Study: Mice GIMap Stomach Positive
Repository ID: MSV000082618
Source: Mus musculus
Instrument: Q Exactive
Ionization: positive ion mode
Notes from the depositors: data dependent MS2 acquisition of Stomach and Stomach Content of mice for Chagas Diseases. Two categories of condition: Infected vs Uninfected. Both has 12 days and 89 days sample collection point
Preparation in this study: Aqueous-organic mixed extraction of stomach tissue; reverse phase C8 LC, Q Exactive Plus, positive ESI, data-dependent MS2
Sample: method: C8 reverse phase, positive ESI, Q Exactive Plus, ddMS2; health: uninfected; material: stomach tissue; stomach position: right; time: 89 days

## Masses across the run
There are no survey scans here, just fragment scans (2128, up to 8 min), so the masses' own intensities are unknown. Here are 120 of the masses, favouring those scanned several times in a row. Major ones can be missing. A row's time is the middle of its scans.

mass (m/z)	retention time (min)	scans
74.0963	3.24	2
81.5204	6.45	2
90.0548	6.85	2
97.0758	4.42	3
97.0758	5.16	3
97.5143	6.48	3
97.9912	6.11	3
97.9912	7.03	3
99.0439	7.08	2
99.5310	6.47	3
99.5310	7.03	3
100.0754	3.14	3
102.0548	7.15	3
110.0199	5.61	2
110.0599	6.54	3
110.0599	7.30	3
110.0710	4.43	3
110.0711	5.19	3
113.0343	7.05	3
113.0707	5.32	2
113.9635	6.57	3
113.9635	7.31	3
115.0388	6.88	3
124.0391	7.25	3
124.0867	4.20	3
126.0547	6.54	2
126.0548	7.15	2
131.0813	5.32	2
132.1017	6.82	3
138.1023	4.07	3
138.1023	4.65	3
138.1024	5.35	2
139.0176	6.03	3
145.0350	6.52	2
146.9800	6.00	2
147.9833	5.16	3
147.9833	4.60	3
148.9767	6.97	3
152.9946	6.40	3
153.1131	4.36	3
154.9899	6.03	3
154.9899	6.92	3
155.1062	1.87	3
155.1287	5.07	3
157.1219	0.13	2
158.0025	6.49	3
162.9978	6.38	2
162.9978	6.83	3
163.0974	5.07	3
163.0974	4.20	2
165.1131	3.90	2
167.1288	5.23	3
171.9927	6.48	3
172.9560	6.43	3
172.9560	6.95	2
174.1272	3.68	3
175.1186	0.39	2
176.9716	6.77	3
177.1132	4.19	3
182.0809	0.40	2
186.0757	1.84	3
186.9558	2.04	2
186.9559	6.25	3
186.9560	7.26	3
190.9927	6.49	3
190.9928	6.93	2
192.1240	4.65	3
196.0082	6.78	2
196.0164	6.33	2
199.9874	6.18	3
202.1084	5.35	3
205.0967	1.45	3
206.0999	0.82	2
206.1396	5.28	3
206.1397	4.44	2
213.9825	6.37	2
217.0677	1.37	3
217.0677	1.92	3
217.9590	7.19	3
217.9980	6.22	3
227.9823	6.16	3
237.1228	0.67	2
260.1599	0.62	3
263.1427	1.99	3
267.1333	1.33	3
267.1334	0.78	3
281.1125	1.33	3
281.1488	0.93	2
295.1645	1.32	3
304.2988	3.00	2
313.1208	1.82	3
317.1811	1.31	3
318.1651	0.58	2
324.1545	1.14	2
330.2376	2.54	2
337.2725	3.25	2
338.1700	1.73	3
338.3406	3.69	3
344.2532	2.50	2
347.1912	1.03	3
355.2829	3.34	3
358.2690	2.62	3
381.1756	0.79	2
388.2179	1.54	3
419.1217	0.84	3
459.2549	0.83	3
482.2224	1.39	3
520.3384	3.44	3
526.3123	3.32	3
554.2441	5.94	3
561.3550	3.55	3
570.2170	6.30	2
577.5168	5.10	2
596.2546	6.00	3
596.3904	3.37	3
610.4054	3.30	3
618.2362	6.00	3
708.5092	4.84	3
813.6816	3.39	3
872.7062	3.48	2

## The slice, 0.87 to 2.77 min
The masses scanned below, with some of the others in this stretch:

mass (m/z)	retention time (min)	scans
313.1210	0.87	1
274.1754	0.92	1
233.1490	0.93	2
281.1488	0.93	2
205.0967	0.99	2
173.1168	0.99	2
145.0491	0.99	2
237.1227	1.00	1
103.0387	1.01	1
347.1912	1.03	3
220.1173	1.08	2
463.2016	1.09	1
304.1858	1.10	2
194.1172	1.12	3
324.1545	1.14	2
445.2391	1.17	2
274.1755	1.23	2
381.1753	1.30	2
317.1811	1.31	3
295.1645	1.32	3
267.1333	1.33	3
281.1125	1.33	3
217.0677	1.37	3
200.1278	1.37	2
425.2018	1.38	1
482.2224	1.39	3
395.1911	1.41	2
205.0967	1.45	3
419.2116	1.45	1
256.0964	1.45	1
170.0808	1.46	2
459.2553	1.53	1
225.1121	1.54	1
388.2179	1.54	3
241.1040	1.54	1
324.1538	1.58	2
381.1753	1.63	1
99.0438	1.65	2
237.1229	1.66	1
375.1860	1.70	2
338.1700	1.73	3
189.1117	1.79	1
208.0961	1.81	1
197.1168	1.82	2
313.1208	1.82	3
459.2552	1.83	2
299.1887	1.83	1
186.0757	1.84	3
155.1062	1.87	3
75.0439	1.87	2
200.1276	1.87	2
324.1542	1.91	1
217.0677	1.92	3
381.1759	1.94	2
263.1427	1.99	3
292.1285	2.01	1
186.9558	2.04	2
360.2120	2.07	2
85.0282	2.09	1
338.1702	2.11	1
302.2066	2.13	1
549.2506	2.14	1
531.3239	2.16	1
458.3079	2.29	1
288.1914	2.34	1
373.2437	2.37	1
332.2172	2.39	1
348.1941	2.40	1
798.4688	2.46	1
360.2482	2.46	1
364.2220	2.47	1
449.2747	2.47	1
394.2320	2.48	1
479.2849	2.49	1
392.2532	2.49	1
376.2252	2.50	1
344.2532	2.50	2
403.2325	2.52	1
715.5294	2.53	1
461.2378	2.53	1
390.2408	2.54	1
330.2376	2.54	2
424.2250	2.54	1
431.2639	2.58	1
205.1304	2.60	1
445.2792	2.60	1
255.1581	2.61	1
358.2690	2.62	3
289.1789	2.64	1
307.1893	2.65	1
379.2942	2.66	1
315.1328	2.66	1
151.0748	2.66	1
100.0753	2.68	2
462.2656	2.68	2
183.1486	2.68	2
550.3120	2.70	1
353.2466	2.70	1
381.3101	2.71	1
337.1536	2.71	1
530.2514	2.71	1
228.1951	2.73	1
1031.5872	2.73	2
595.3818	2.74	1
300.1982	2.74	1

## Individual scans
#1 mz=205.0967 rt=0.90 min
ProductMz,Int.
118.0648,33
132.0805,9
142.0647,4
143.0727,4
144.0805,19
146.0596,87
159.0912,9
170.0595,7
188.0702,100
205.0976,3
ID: Putatively Tryptophan (C11H12N2O2, [M+H]+): NC(Cc1c[nH]c2ccccc12)C(=O)O. Compound class: Organoheterocyclic compounds > Indoles and derivatives.
Annotated peaks:
  205.0976 precursor
  188.0702 C11H10NO2+
  170.0595 C11H8NO+
  159.0912 C10H11N2+ tryptophan immonium
  146.0596 C9H8NO+
  144.0805 C10H10N+
  142.0647 C10H8N+
  132.0805 C9H10N+ from *Cc1c[nH]c2ccccc12
  118.0648 C8H8N+ from *c1c[nH]c2ccccc12

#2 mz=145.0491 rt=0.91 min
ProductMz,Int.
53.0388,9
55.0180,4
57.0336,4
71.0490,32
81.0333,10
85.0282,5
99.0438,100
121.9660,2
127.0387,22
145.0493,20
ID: Ion formula C6H9O4+; adduct and structure open.
Annotated peaks:
  145.0493 precursor
  127.0387 C6H7O3+
  99.0438 C5H7O2+
  85.0282 C4H5O2+
  81.0333 C5H5O+
  71.0490 C4H7O+
  53.0388 C4H5+

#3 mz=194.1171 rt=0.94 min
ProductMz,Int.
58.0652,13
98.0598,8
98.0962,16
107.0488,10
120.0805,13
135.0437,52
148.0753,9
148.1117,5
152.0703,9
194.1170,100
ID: Ion formula C11H16NO2+; adduct and structure open.
Annotated peaks:
  194.1170 precursor
  152.0703 C8H10NO2+
  148.1117 C10H14N+
  148.0753 C9H10NO+
  135.0437 C8H7O2+
  120.0805 C8H10N+
  107.0488 C7H7O+
  98.0962 C6H12N+
  98.0598 C5H8NO+
  58.0652 C3H8N+

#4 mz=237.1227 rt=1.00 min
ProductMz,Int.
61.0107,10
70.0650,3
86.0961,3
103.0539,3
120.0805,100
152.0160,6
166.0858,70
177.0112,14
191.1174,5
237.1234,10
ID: Ion C12H17N2O3+, likely [M+H]+ of C12H16N2O3; structure open. Class: Carboxylic acids and derivatives.
Annotated peaks:
  237.1234 precursor
  191.1174 C11H15N2O+
  166.0858 C9H12NO2+
  120.0805 C8H10N+
Structure candidates for C12H16N2O3 [M+H]+, most likely first:
  30% Ala-phe, CC(N)C(=O)NC(Cc1ccccc1)C(=O)O
  70% not listed

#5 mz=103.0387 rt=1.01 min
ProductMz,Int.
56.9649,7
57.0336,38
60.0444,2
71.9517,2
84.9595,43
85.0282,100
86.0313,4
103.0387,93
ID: Ion C4H7O3+, likely [M+H]+ of C4H6O3; structure open.
Annotated peaks:
  103.0387 precursor
  85.0282 C4H5O2+
  57.0336 C3H5O+
Structure candidates for C4H6O3 [M+H]+, most likely first:
  9% Acetoacetic acid, CC(=O)CC(=O)O
  6% O=C1CC(O)CO1
  5% 3,4-dihydroxybut-3-en-2-one, CC(=O)C(O)=CO
  80% not listed

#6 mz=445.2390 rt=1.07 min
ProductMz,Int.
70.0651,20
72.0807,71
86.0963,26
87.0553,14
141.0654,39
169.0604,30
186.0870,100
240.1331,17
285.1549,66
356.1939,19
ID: Ion C18H33N6O7+, likely [M+H]+ of C18H32N6O7; structure open. Class: Carboxylic acids and derivatives.
Annotated peaks:
  285.1549 C12H21N4O4+
  240.1331 C11H18N3O3+
  186.0870 C7H12N3O3+
  169.0604 C7H9N2O3+
  141.0654 C6H9N2O2+
  87.0553 C3H7N2O+
  86.0963 C5H12N+
  72.0807 C4H10N+
  70.0651 C4H8N+
Structure candidates for C18H32N6O7 [M+H]+, most likely first:
  15% CC(N)C(=O)NC(CC(N)=O)C(=O)NC(C(=O)NC(C)C(=O)NC(C)C(=O)O)C(C)C (in silico)
  85% not listed

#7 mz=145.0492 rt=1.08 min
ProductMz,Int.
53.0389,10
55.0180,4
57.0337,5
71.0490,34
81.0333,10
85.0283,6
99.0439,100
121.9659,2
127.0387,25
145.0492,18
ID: Ion formula C6H9O4+; adduct and structure open.
Annotated peaks:
  145.0492 precursor
  127.0387 C6H7O3+
  99.0439 C5H7O2+
  85.0283 C4H5O2+
  81.0333 C5H5O+
  71.0490 C4H7O+
  57.0337 C3H5O+
  55.0180 C3H3O+
  53.0389 C4H5+

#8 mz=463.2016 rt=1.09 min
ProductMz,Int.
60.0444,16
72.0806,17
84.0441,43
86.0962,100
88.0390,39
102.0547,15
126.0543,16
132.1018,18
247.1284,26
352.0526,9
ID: Ion C18H31N4O10+, likely [M+H]+ of C18H30N4O10; structure open. Class: Polypeptides.
Annotated peaks:
  247.1284 C10H19N2O5+
  132.1018 C6H14NO2+
  126.0543 C6H8NO2+
  102.0547 C4H8NO2+
  88.0390 C3H6NO2+
  86.0962 C5H12N+
  84.0441 C4H6NO+
  72.0806 C4H10N+
  60.0444 C2H6NO+
Structure candidates for C18H30N4O10 [M+H]+, most likely first:
  12% Asp-Leu-Thr-Asp, CC(C)CC(NC(=O)C(N)CC(=O)O)C(=O)NC(C(=O)NC(CC(=O)O)C(=O)O)C(C)O
  9% CC(C)CC(N)C(=O)NC(CC(=O)O)C(=O)NC(C(=O)NC(CC(=O)O)C(=O)O)C(C)O (in silico)
  79% not listed

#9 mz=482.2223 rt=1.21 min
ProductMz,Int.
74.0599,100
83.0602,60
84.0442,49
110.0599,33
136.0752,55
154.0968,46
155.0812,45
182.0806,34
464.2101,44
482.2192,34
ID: Ion C21H32N5O8+, likely [M+H]+ of C21H31N5O8; structure open. Class: Polypeptides.
Annotated peaks:
  482.2192 precursor
  182.0806 C9H12NO3+
  155.0812 C7H11N2O2+
  154.0968 C7H12N3O+
  136.0752 C8H10NO+
  110.0599 C6H8NO+
  84.0442 C4H6NO+
  83.0602 C4H7N2+
  74.0599 C3H8NO+
Structure candidates for C21H31N5O8 [M+H]+, most likely first:
  23% CC(NC(=O)C(N)CCC(N)=O)C(=O)NC(C(=O)NC(Cc1ccc(O)cc1)C(=O)O)C(C)O (in silico)
  77% not listed

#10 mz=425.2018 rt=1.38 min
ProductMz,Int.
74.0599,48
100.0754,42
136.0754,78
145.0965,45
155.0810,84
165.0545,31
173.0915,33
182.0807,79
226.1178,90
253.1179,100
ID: Ion C19H29N4O7+, likely [M+H]+ of C19H28N4O7; structure open. Class: Polypeptides.
Annotated peaks:
  253.1179 C12H17N2O4+
  226.1178 C10H16N3O3+
  182.0807 C9H12NO3+
  173.0915 C7H13N2O3+
  165.0545 C9H9O3+
  155.0810 C7H11N2O2+
  145.0965 C6H13N2O2+
  136.0754 C8H10NO+
  100.0754 C5H10NO+
  74.0599 C3H8NO+
Structure candidates for C19H28N4O7 [M+H]+, most likely first:
  18% CC(N)C(=O)NC(C(=O)NC(C)C(=O)NC(Cc1ccc(O)cc1)C(=O)O)C(C)O (in silico)
  3% CC(NC(=O)C(C)NC(=O)C(N)C(C)O)C(=O)NC(Cc1ccc(O)cc1)C(=O)O (in silico)
  79% not listed

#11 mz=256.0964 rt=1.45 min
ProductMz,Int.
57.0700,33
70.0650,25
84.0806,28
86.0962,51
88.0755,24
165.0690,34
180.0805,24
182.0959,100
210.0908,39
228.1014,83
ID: Tentative composition C15H14NO3+.
Annotated peaks:
  228.1014 C14H14NO2+
  210.0908 C14H12NO+
  182.0959 C13H12N+
  180.0805 C13H10N+
  165.0690 C13H9+
  70.0650 C4H8N+
Structure candidates for C15H13NO3 [M+H]+, most likely first:
  45% O=Cc1ccc2n1C(Cc1ccccc1)C(=O)OC2
  55% not listed

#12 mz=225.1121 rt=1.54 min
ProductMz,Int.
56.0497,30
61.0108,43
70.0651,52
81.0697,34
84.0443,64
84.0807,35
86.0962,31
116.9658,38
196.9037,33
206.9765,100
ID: Fragments with one fitting formula: 86.0962 C5H12N+, 84.0807 C5H10N+, 81.0697 C6H9+, 70.0651 C4H8N+, 56.0497 C3H6N+.

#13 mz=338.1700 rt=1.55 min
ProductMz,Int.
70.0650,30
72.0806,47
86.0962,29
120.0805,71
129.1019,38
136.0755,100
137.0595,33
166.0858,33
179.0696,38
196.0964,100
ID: Ion C16H24N3O5+, likely [M+H]+ of C16H23N3O5; structure open.
Annotated peaks:
  196.0964 C10H14NO3+
  179.0696 C10H11O3+
  166.0858 C9H12NO2+
  137.0595 C8H9O2+
  136.0755 C8H10NO+
  129.1019 C6H13N2O+
  120.0805 C8H10N+
  86.0962 C5H12N+
  72.0806 C4H10N+
  70.0650 C4H8N+

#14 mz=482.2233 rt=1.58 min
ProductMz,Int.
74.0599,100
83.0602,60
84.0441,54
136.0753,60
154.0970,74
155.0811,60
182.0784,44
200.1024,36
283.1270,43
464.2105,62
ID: Ion C21H32N5O8+, likely [M+H]+ of C21H31N5O8; structure open. Class: Polypeptides.
Annotated peaks:
  200.1024 C8H14N3O3+
  155.0811 C7H11N2O2+
  154.0970 C7H12N3O+
  136.0753 C8H10NO+
  84.0441 C4H6NO+
  83.0602 C4H7N2+
  74.0599 C3H8NO+
Structure candidates for C21H31N5O8 [M+H]+, most likely first:
  23% CC(NC(=O)C(N)CCC(N)=O)C(=O)NC(C(=O)NC(Cc1ccc(O)cc1)C(=O)O)C(C)O (in silico)
  77% not listed

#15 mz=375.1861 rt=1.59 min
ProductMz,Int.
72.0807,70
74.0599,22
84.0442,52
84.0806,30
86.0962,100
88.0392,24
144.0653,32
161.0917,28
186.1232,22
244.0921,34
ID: Ion C15H27N4O7+, likely [M+H]+ of C15H26N4O7; structure open.
Annotated peaks:
  244.0921 C9H14N3O5+
  186.1232 C8H16N3O2+
  161.0917 C6H13N2O3+
  144.0653 C6H10NO3+
  88.0392 C3H6NO2+
  86.0962 C5H12N+
  84.0806 C5H10N+
  84.0442 C4H6NO+
  74.0599 C3H8NO+
  72.0807 C4H10N+

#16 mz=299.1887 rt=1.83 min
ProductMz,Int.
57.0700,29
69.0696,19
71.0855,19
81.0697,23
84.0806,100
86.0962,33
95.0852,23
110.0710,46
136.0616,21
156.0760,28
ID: Fragments with one fitting formula: 110.0710 C5H8N3+, 95.0852 C7H11+, 86.0962 C5H12N+, 84.0806 C5H10N+, 81.0697 C6H9+, 71.0855 C5H11+, 69.0696 C5H9+, 57.0700 C4H9+.

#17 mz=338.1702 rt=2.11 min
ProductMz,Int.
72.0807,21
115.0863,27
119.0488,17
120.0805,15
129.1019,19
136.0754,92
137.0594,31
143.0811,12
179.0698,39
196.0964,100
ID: Ion C16H24N3O5+, likely [M+H]+ of C16H23N3O5; structure open. Class: Polypeptides.
Annotated peaks:
  196.0964 C10H14NO3+
  179.0698 C10H11O3+
  143.0811 C6H11N2O2+
  137.0594 C8H9O2+
  136.0754 C8H10NO+
  129.1019 C6H13N2O+
  120.0805 C8H10N+
  119.0488 C8H7O+
  115.0863 C5H11N2O+
  72.0807 C4H10N+
Structure candidates for C16H23N3O5 [M+H]+, most likely first:
  19% COC(=O)C(Cc1ccc(O)cc1)NC(=O)C(C)NC(=O)C(C)N (in silico)
  81% not listed

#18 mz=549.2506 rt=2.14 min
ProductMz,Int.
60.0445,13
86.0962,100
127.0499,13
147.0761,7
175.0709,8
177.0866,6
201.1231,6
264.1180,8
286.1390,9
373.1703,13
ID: Ion C21H37N6O11+, likely [M+H]+ of C21H36N6O11; structure open. Class: Polypeptides.
Annotated peaks:
  286.1390 C12H20N3O5+
  264.1180 C9H18N3O6+
  201.1231 C9H17N2O3+
  177.0866 C6H13N2O4+
  175.0709 C6H11N2O4+
  147.0761 C5H11N2O3+
  127.0499 C5H7N2O2+
  86.0962 C5H12N+
  60.0445 C2H6NO+

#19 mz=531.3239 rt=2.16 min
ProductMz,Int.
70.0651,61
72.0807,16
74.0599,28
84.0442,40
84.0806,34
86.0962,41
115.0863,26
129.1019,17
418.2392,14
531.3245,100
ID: Ion C22H43N8O7+, likely [M+H]+ of C22H42N8O7; structure open.
Annotated peaks:
  531.3245 precursor
  418.2392 C16H32N7O6+
  129.1019 C6H13N2O+
  115.0863 C5H11N2O+
  86.0962 C5H12N+
  84.0806 C5H10N+
  84.0442 C4H6NO+
  74.0599 C3H8NO+
  72.0807 C4H10N+
  70.0651 C4H8N+
Structure candidates for C22H42N8O7 [M+H]+, most likely first:
  8% CC(C)CC(NC(=O)C(CCCNC(=N)N)NC(=O)C(NC(=O)C(C)NC(=O)C(C)N)C(C)O)C(=O)O (in silico)
  4% CCC(C)C(NC(=O)C(CCCNC(=N)N)NC(=O)C(NC(=O)C(C)NC(=O)C(C)N)C(C)O)C(=O)O (in silico)
  88% not listed

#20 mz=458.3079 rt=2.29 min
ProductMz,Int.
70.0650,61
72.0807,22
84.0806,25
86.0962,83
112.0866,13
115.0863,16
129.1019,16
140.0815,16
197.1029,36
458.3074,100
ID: Ion C20H40N7O5+, likely [M+H]+ of C20H39N7O5; structure open.
Annotated peaks:
  458.3074 precursor
  197.1029 C8H13N4O2+
  140.0815 C6H10N3O+
  129.1019 C6H13N2O+
  115.0863 C5H11N2O+
  112.0866 C5H10N3+
  86.0962 C5H12N+
  84.0806 C5H10N+
  72.0807 C4H10N+
  70.0650 C4H8N+

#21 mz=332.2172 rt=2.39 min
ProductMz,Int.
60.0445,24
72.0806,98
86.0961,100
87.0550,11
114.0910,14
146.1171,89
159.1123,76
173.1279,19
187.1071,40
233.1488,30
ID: Ion C15H30N3O5+, likely [M+H]+ of C15H29N3O5; structure open. Class: Carboxylic acids and derivatives.
Annotated peaks:
  233.1488 C10H21N2O4+
  187.1071 C8H15N2O3+
  173.1279 C8H17N2O2+
  159.1123 C7H15N2O2+
  146.1171 C7H16NO2+
  114.0910 C6H12NO+
  87.0550 C3H7N2O+
  86.0961 C5H12N+
  72.0806 C4H10N+
  60.0445 C2H6NO+
Structure candidates for C15H29N3O5 [M+H]+, most likely first:
  8% Ser-Ile-Ile, CCC(C)C(NC(=O)C(NC(=O)C(N)CO)C(C)CC)C(=O)O
  4% Ser-Leu-Ile, CCC(C)C(NC(=O)C(CC(C)C)NC(=O)C(N)CO)C(=O)O
  3% Ser-Ile-Leu, CCC(C)C(NC(=O)C(N)CO)C(=O)NC(CC(C)C)C(=O)O
  85% not listed

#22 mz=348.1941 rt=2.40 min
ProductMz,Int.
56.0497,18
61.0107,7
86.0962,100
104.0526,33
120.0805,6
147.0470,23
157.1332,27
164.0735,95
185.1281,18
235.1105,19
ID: Ion C15H30N3O4S+, likely [M+H]+ of C15H29N3O4S; structure open. Class: Carboxylic acids and derivatives.
Annotated peaks:
  235.1105 C9H19N2O3S+
  185.1281 C9H17N2O2+
  164.0735 C6H14NO2S+
  157.1332 C8H17N2O+
  147.0470 C6H11O2S+
  120.0805 C8H10N+
  104.0526 C4H10NS+
  86.0962 C5H12N+
  61.0107 C2H5S+
  56.0497 C3H6N+
Structure candidates for C15H29N3O4S [M+H]+, most likely first:
  11% CCC(C)C(NC(=O)C(C)N)C(=O)NC(CCSC)C(=O)OC (in silico)
  89% not listed

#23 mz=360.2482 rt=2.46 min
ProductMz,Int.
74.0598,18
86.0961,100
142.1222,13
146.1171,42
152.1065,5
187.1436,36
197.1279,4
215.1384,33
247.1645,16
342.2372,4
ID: Ion C17H34N3O5+, likely [M+H]+ of C17H33N3O5; structure open. Class: Polypeptides.
Annotated peaks:
  342.2372 C17H32N3O4+
  247.1645 C11H23N2O4+
  215.1384 C10H19N2O3+
  197.1279 C10H17N2O2+
  187.1436 C9H19N2O2+
  152.1065 C9H14NO+
  146.1171 C7H16NO2+
  142.1222 C8H16NO+
  86.0961 C5H12N+
  74.0598 C3H8NO+

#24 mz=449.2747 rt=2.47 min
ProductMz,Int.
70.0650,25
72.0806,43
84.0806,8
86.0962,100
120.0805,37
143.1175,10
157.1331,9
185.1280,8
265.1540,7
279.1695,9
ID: Ion C23H37N4O5+, likely [M+H]+ of C23H36N4O5; structure open. Class: Polypeptides.
Annotated peaks:
  279.1695 C15H23N2O3+
  265.1540 C14H21N2O3+
  185.1280 C9H17N2O2+
  157.1331 C8H17N2O+
  143.1175 C7H15N2O+
  120.0805 C8H10N+
  86.0962 C5H12N+
  84.0806 C5H10N+
  72.0806 C4H10N+
  70.0650 C4H8N+

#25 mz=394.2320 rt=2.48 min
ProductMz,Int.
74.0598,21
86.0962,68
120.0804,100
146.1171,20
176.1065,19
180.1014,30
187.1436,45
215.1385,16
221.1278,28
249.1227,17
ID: Ion C20H32N3O5+, likely [M+H]+ of C20H31N3O5; structure open. Class: Polypeptides.
Annotated peaks:
  249.1227 C13H17N2O3+
  221.1278 C12H17N2O2+
  215.1385 C10H19N2O3+
  187.1436 C9H19N2O2+
  180.1014 C10H14NO2+
  176.1065 C11H14NO+
  146.1171 C7H16NO2+
  120.0804 C8H10N+
  86.0962 C5H12N+
  74.0598 C3H8NO+
Structure candidates for C20H31N3O5 [M+H]+, most likely first:
  12% COC(=O)C(Cc1ccccc1)NC(=O)C(CC(C)C)NC(=O)C(N)C(C)O (in silico)
  5% CCC(C)C(NC(=O)C(N)C(C)O)C(=O)NC(Cc1ccccc1)C(=O)OC (in silico)
  83% not listed

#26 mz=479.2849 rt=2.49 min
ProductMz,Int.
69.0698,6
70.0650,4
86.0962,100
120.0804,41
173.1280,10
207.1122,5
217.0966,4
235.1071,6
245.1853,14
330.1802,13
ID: Ion C24H39N4O6+, likely [M+H]+ of C24H38N4O6; structure open. Class: Polypeptides.
Annotated peaks:
  330.1802 C18H24N3O3+
  245.1853 C12H25N2O3+
  235.1071 C12H15N2O3+
  217.0966 C12H13N2O2+
  207.1122 C11H15N2O2+
  173.1280 C8H17N2O2+
  120.0804 C8H10N+
  86.0962 C5H12N+
  69.0698 C5H9+

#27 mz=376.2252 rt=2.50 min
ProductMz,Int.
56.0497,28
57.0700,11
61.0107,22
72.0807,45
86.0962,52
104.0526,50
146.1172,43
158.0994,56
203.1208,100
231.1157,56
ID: Ion C17H34N3O4S+, likely [M+H]+ of C17H33N3O4S; structure open. Class: Carboxylic acids and derivatives.
Annotated peaks:
  231.1157 C10H19N2O2S+
  203.1208 C9H19N2OS+
  158.0994 C8H16NS+
  146.1172 C7H16NO2+
  104.0526 C4H10NS+
  86.0962 C5H12N+
  72.0807 C4H10N+
  61.0107 C2H5S+
  57.0700 C4H9+
  56.0497 C3H6N+

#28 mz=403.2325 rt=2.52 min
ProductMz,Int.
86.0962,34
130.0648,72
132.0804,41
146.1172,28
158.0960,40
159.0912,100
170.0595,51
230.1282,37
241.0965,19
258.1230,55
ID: Ion C21H31N4O4+, likely [M+H]+ of C21H30N4O4; structure open. Class: Polypeptides.
Annotated peaks:
  258.1230 C14H16N3O2+
  241.0965 C14H13N2O2+
  230.1282 C13H16N3O+
  170.0595 C11H8NO+
  159.0912 C10H11N2+
  158.0960 C11H12N+
  146.1172 C7H16NO2+
  132.0804 C9H10N+
  130.0648 C9H8N+
  86.0962 C5H12N+
Structure candidates for C21H30N4O4 [M+H]+, most likely first:
  43% COC(=O)C(CC(C)C)NC(=O)C(C)NC(=O)C(N)Cc1c[nH]c2ccccc12
  57% not listed

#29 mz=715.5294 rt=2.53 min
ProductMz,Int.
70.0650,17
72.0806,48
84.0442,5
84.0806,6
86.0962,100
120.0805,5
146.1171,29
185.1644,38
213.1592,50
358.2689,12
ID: Fragments with one fitting formula: 146.1171 C7H16NO2+, 120.0805 C8H10N+, 86.0962 C5H12N+, 84.0806 C5H10N+, 72.0806 C4H10N+, 70.0650 C4H8N+.

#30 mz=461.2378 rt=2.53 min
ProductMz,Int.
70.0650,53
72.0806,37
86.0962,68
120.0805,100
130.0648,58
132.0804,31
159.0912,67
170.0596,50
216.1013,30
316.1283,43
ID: Ion C23H33N4O6+, likely [M+H]+ of C23H32N4O6; structure open.
Annotated peaks:
  316.1283 C16H18N3O4+
  216.1013 C13H14NO2+
  170.0596 C11H8NO+
  159.0912 C10H11N2+
  132.0804 C9H10N+
  130.0648 C9H8N+
  120.0805 C8H10N+
  86.0962 C5H12N+
  72.0806 C4H10N+
  70.0650 C4H8N+
Structure candidates for C23H32N4O6 [M+H]+, most likely first:
  8% CCC(C)C(NC(=O)C(CCC(=O)O)NC(=O)C(N)Cc1c[nH]c2ccccc12)C(=O)OC (in silico)
  7% COC(=O)C(CC(C)C)NC(=O)C(CCC(=O)O)NC(=O)C(N)Cc1c[nH]c2ccccc12 (in silico)
  85% not listed

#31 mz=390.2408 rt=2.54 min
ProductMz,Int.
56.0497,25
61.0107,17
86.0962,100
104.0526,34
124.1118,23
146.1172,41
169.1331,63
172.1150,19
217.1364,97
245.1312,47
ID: Ion C18H36N3O4S+, likely [M+H]+ of C18H35N3O4S; structure open.
Annotated peaks:
  245.1312 C11H21N2O2S+
  217.1364 C10H21N2OS+
  172.1150 C9H18NS+
  169.1331 C9H17N2O+
  146.1172 C7H16NO2+
  124.1118 C8H14N+
  104.0526 C4H10NS+
  86.0962 C5H12N+
  61.0107 C2H5S+
  56.0497 C3H6N+

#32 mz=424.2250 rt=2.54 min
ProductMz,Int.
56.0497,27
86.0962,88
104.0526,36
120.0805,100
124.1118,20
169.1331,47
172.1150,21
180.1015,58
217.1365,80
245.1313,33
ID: Ion C21H34N3O4S+, likely [M+H]+ of C21H33N3O4S; structure open.
Annotated peaks:
  217.1365 C10H21N2OS+
  180.1015 C10H14NO2+
  172.1150 C9H18NS+
  169.1331 C9H17N2O+
  124.1118 C8H14N+
  120.0805 C8H10N+
  104.0526 C4H10NS+
  86.0962 C5H12N+
  56.0497 C3H6N+

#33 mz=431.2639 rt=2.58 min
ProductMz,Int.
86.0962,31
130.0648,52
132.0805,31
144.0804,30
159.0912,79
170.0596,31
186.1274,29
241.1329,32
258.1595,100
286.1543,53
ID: Ion C23H35N4O4+, likely [M+H]+ of C23H34N4O4; structure open.
Annotated peaks:
  286.1543 C16H20N3O2+
  258.1595 C15H20N3O+
  241.1329 C15H17N2O+
  186.1274 C13H16N+
  170.0596 C11H8NO+
  159.0912 C10H11N2+
  144.0804 C10H10N+
  132.0805 C9H10N+
  130.0648 C9H8N+
  86.0962 C5H12N+
Structure candidates for C23H34N4O4 [M+H]+, most likely first:
  12% COC(=O)C(CC(C)C)NC(=O)C(NC(=O)C(N)Cc1c[nH]c2ccccc12)C(C)C (in silico)
  5% CCC(C)C(NC(=O)C(NC(=O)C(N)Cc1c[nH]c2ccccc12)C(C)C)C(=O)OC (in silico)
  83% not listed

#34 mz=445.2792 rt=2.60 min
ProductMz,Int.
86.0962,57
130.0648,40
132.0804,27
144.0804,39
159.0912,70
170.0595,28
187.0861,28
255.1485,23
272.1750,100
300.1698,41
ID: Ion C24H37N4O4+, likely [M+H]+ of C24H36N4O4; structure open.
Annotated peaks:
  300.1698 C17H22N3O2+
  272.1750 C16H22N3O+
  255.1485 C16H19N2O+
  187.0861 C11H11N2O+
  170.0595 C11H8NO+
  159.0912 C10H11N2+
  144.0804 C10H10N+
  132.0804 C9H10N+
  130.0648 C9H8N+
  86.0962 C5H12N+

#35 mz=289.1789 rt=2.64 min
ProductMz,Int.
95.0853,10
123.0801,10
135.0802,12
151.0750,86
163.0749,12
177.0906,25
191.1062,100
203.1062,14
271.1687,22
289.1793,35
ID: Ion formula C18H25O3+; adduct and structure open.
Annotated peaks:
  289.1793 precursor
  271.1687 C18H23O2+
  203.1062 C13H15O2+
  191.1062 C12H15O2+
  177.0906 C11H13O2+
  163.0749 C10H11O2+
  151.0750 C9H11O2+
  135.0802 C9H11O+
  123.0801 C8H11O+
  95.0853 C7H11+

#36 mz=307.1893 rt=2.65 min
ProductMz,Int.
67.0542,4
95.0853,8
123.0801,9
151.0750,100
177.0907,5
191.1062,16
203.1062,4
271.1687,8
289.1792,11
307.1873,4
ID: [M+H]+ of C18H26O4; best candidate, uncertain: 5'-Carboxy-gamma-chromanol, Cc1c(O)cc2c(c1C)OC(C)(CCCC(C)C(=O)O)CC2.
Annotated peaks:
  307.1873 precursor
  289.1792 C18H25O3+
  271.1687 C18H23O2+
  203.1062 C13H15O2+
  191.1062 C12H15O2+
  177.0907 C11H13O2+
  151.0750 C9H11O2+
  123.0801 C8H11O+
  95.0853 C7H11+
  67.0542 C5H7+
Structure candidates for C18H26O4 [M+H]+, most likely first:
  69% 5'-Carboxy-gamma-chromanol, Cc1c(O)cc2c(c1C)OC(C)(CCCC(C)C(=O)O)CC2
  31% not listed

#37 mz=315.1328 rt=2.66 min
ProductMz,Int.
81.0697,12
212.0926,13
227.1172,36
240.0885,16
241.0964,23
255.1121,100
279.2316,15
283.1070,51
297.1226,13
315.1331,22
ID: Ion C17H19N2O4+, likely [M+H]+ of C17H18N2O4; structure open.
Annotated peaks:
  315.1331 precursor
  297.1226 C17H17N2O3+
  283.1070 C16H15N2O3+
  255.1121 C15H15N2O2+
  241.0964 C14H13N2O2+
  240.0885 C14H12N2O2+•
  227.1172 C14H15N2O+
  81.0697 C6H9+

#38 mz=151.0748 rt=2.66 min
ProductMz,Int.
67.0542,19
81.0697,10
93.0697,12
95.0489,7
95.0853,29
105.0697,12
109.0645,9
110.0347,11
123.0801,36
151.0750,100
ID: Ion formula C9H11O2+; adduct and structure open.
Annotated peaks:
  151.0750 precursor
  123.0801 C8H11O+
  109.0645 C7H9O+
  105.0697 C8H9+
  95.0853 C7H11+
  95.0489 C6H7O+
  93.0697 C7H9+
  81.0697 C6H9+
  67.0542 C5H7+

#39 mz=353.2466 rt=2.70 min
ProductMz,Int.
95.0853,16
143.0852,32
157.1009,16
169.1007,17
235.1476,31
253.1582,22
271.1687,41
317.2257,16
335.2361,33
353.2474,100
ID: Ion formula C24H33O2+; adduct and structure open. Class: Steroids and steroid derivatives.
Annotated peaks:
  353.2474 precursor
  335.2361 C24H31O+
  317.2257 C24H29+
  271.1687 C18H23O2+
  253.1582 C18H21O+
  235.1476 C18H19+
  169.1007 C13H13+
  157.1009 C12H13+
  143.0852 C11H11+
  95.0853 C7H11+

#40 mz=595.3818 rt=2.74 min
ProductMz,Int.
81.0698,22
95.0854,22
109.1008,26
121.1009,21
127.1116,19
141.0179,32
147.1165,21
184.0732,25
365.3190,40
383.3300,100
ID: Fragments with one fitting formula: 147.1165 C11H15+, 141.0179 C6H5O4+, 127.1116 C8H15O+, 121.1009 C9H13+, 109.1008 C8H13+, 95.0854 C7H11+, 81.0698 C6H9+.

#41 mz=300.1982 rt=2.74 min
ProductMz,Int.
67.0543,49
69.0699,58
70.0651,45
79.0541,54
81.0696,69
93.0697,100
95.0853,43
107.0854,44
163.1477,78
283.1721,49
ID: Ion formula C16H30NO2S+; adduct and structure open.
Annotated peaks:
  283.1721 C16H27O2S+
  163.1477 C12H19+
  107.0854 C8H11+
  95.0853 C7H11+
  93.0697 C7H9+
  81.0696 C6H9+
  79.0541 C6H7+
  70.0651 C4H8N+
  69.0699 C5H9+
  67.0543 C5H7+

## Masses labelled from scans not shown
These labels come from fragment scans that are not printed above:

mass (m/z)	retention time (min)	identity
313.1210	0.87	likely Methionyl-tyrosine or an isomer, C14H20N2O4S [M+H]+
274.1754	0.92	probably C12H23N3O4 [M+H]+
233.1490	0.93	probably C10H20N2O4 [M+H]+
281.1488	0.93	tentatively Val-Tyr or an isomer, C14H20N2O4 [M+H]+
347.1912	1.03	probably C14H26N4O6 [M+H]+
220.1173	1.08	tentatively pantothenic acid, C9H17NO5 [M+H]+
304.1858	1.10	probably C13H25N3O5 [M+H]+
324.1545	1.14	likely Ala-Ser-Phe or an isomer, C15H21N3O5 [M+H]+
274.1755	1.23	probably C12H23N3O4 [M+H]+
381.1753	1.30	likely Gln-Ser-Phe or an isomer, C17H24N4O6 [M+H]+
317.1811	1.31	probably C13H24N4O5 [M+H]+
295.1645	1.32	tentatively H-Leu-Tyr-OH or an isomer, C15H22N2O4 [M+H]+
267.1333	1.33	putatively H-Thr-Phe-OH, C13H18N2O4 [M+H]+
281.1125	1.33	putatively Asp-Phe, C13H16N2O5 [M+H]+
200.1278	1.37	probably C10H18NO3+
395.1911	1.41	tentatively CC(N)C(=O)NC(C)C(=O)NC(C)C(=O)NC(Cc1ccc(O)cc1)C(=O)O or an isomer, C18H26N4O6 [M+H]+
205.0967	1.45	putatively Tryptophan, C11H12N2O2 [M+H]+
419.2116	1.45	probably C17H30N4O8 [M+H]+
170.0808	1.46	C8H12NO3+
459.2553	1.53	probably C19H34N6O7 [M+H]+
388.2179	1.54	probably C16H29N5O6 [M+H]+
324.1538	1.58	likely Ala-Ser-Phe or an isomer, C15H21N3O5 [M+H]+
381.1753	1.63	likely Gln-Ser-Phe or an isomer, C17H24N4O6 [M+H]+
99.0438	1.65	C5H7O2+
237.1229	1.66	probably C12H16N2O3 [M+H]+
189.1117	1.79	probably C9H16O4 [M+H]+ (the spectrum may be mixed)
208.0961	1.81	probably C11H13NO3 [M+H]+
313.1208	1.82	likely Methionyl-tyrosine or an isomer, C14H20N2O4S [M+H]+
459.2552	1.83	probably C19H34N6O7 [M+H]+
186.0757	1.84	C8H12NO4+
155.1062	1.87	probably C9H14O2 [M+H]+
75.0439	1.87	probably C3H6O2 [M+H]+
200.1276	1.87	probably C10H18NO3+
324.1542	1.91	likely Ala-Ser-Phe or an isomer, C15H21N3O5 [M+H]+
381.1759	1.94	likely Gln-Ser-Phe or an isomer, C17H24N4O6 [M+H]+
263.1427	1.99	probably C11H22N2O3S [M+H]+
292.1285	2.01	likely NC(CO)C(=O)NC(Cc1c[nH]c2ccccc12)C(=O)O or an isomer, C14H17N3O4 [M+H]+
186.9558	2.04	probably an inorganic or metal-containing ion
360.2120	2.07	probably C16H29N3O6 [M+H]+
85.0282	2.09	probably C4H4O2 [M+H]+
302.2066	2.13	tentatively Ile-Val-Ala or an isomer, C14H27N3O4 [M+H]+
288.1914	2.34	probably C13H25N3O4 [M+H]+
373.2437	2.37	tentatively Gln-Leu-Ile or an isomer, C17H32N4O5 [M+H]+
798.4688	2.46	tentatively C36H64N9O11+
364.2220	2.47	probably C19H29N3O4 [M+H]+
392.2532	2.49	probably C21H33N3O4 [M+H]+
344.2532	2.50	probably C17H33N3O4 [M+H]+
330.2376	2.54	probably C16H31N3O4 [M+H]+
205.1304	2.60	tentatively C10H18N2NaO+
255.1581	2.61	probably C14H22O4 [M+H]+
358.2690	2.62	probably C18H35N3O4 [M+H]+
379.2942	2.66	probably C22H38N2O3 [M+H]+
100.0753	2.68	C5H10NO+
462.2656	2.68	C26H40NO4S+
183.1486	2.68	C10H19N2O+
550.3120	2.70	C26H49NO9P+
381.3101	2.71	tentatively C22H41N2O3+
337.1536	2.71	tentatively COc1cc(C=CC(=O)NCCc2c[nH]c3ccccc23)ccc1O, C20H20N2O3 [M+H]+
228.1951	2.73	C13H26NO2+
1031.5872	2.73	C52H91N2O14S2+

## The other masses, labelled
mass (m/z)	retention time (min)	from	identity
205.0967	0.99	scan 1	putatively Tryptophan, C11H12N2O2 [M+H]+
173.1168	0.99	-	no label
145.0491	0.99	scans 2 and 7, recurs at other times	C6H9O4+ (perhaps background, or a peak's tail)
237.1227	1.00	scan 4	probably C12H16N2O3 [M+H]+
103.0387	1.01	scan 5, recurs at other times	probably C4H6O3 [M+H]+ (perhaps background, or a peak's tail)
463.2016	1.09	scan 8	probably C18H30N4O10 [M+H]+
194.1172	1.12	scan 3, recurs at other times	C11H16NO2+ (perhaps background, or a peak's tail)
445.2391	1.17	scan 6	probably C18H32N6O7 [M+H]+
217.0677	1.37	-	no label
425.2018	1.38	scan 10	probably C19H28N4O7 [M+H]+
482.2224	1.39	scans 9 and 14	probably C21H31N5O8 [M+H]+
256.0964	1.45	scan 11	tentatively C15H14NO3+
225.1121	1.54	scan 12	no label
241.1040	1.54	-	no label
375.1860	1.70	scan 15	probably C15H26N4O7 [M+H]+
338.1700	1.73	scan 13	probably C16H23N3O5 [M+H]+
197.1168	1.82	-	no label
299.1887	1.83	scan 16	no label
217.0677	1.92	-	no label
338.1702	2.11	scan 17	probably C16H23N3O5 [M+H]+
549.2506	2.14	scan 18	probably C21H36N6O11 [M+H]+
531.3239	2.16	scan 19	probably C22H42N8O7 [M+H]+
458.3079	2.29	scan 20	probably C20H39N7O5 [M+H]+
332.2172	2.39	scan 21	probably C15H29N3O5 [M+H]+
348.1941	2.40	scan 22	probably C15H29N3O4S [M+H]+
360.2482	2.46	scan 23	probably C17H33N3O5 [M+H]+
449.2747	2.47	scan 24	probably C23H36N4O5 [M+H]+
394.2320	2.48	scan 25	probably C20H31N3O5 [M+H]+
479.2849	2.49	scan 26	probably C24H38N4O6 [M+H]+
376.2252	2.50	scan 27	probably C17H33N3O4S [M+H]+
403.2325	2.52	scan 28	probably C21H30N4O4 [M+H]+
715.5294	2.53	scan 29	no label
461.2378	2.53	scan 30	probably C23H32N4O6 [M+H]+
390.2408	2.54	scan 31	probably C18H35N3O4S [M+H]+
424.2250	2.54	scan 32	probably C21H33N3O4S [M+H]+
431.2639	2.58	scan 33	probably C23H34N4O4 [M+H]+
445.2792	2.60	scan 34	probably C24H36N4O4 [M+H]+
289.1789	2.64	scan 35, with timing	probably [M+H-H2O]+ of the molecule that gives 307.1893 (tentatively 5'-Carboxy-gamma-chromanol)
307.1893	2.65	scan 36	tentatively 5'-Carboxy-gamma-chromanol, C18H26O4 [M+H]+
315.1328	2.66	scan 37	probably C17H18N2O4 [M+H]+
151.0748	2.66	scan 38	C9H11O2+
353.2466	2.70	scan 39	C24H33O2+
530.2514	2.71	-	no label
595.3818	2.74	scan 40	no label
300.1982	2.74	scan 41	C16H30NO2S+

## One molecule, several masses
- At 2.65 min, 2 masses probably come from one molecule, tentatively 5'-Carboxy-gamma-chromanol (C18H26O4): 307.1893 [M+H]+ and 289.1789 [M+H-H2O]+.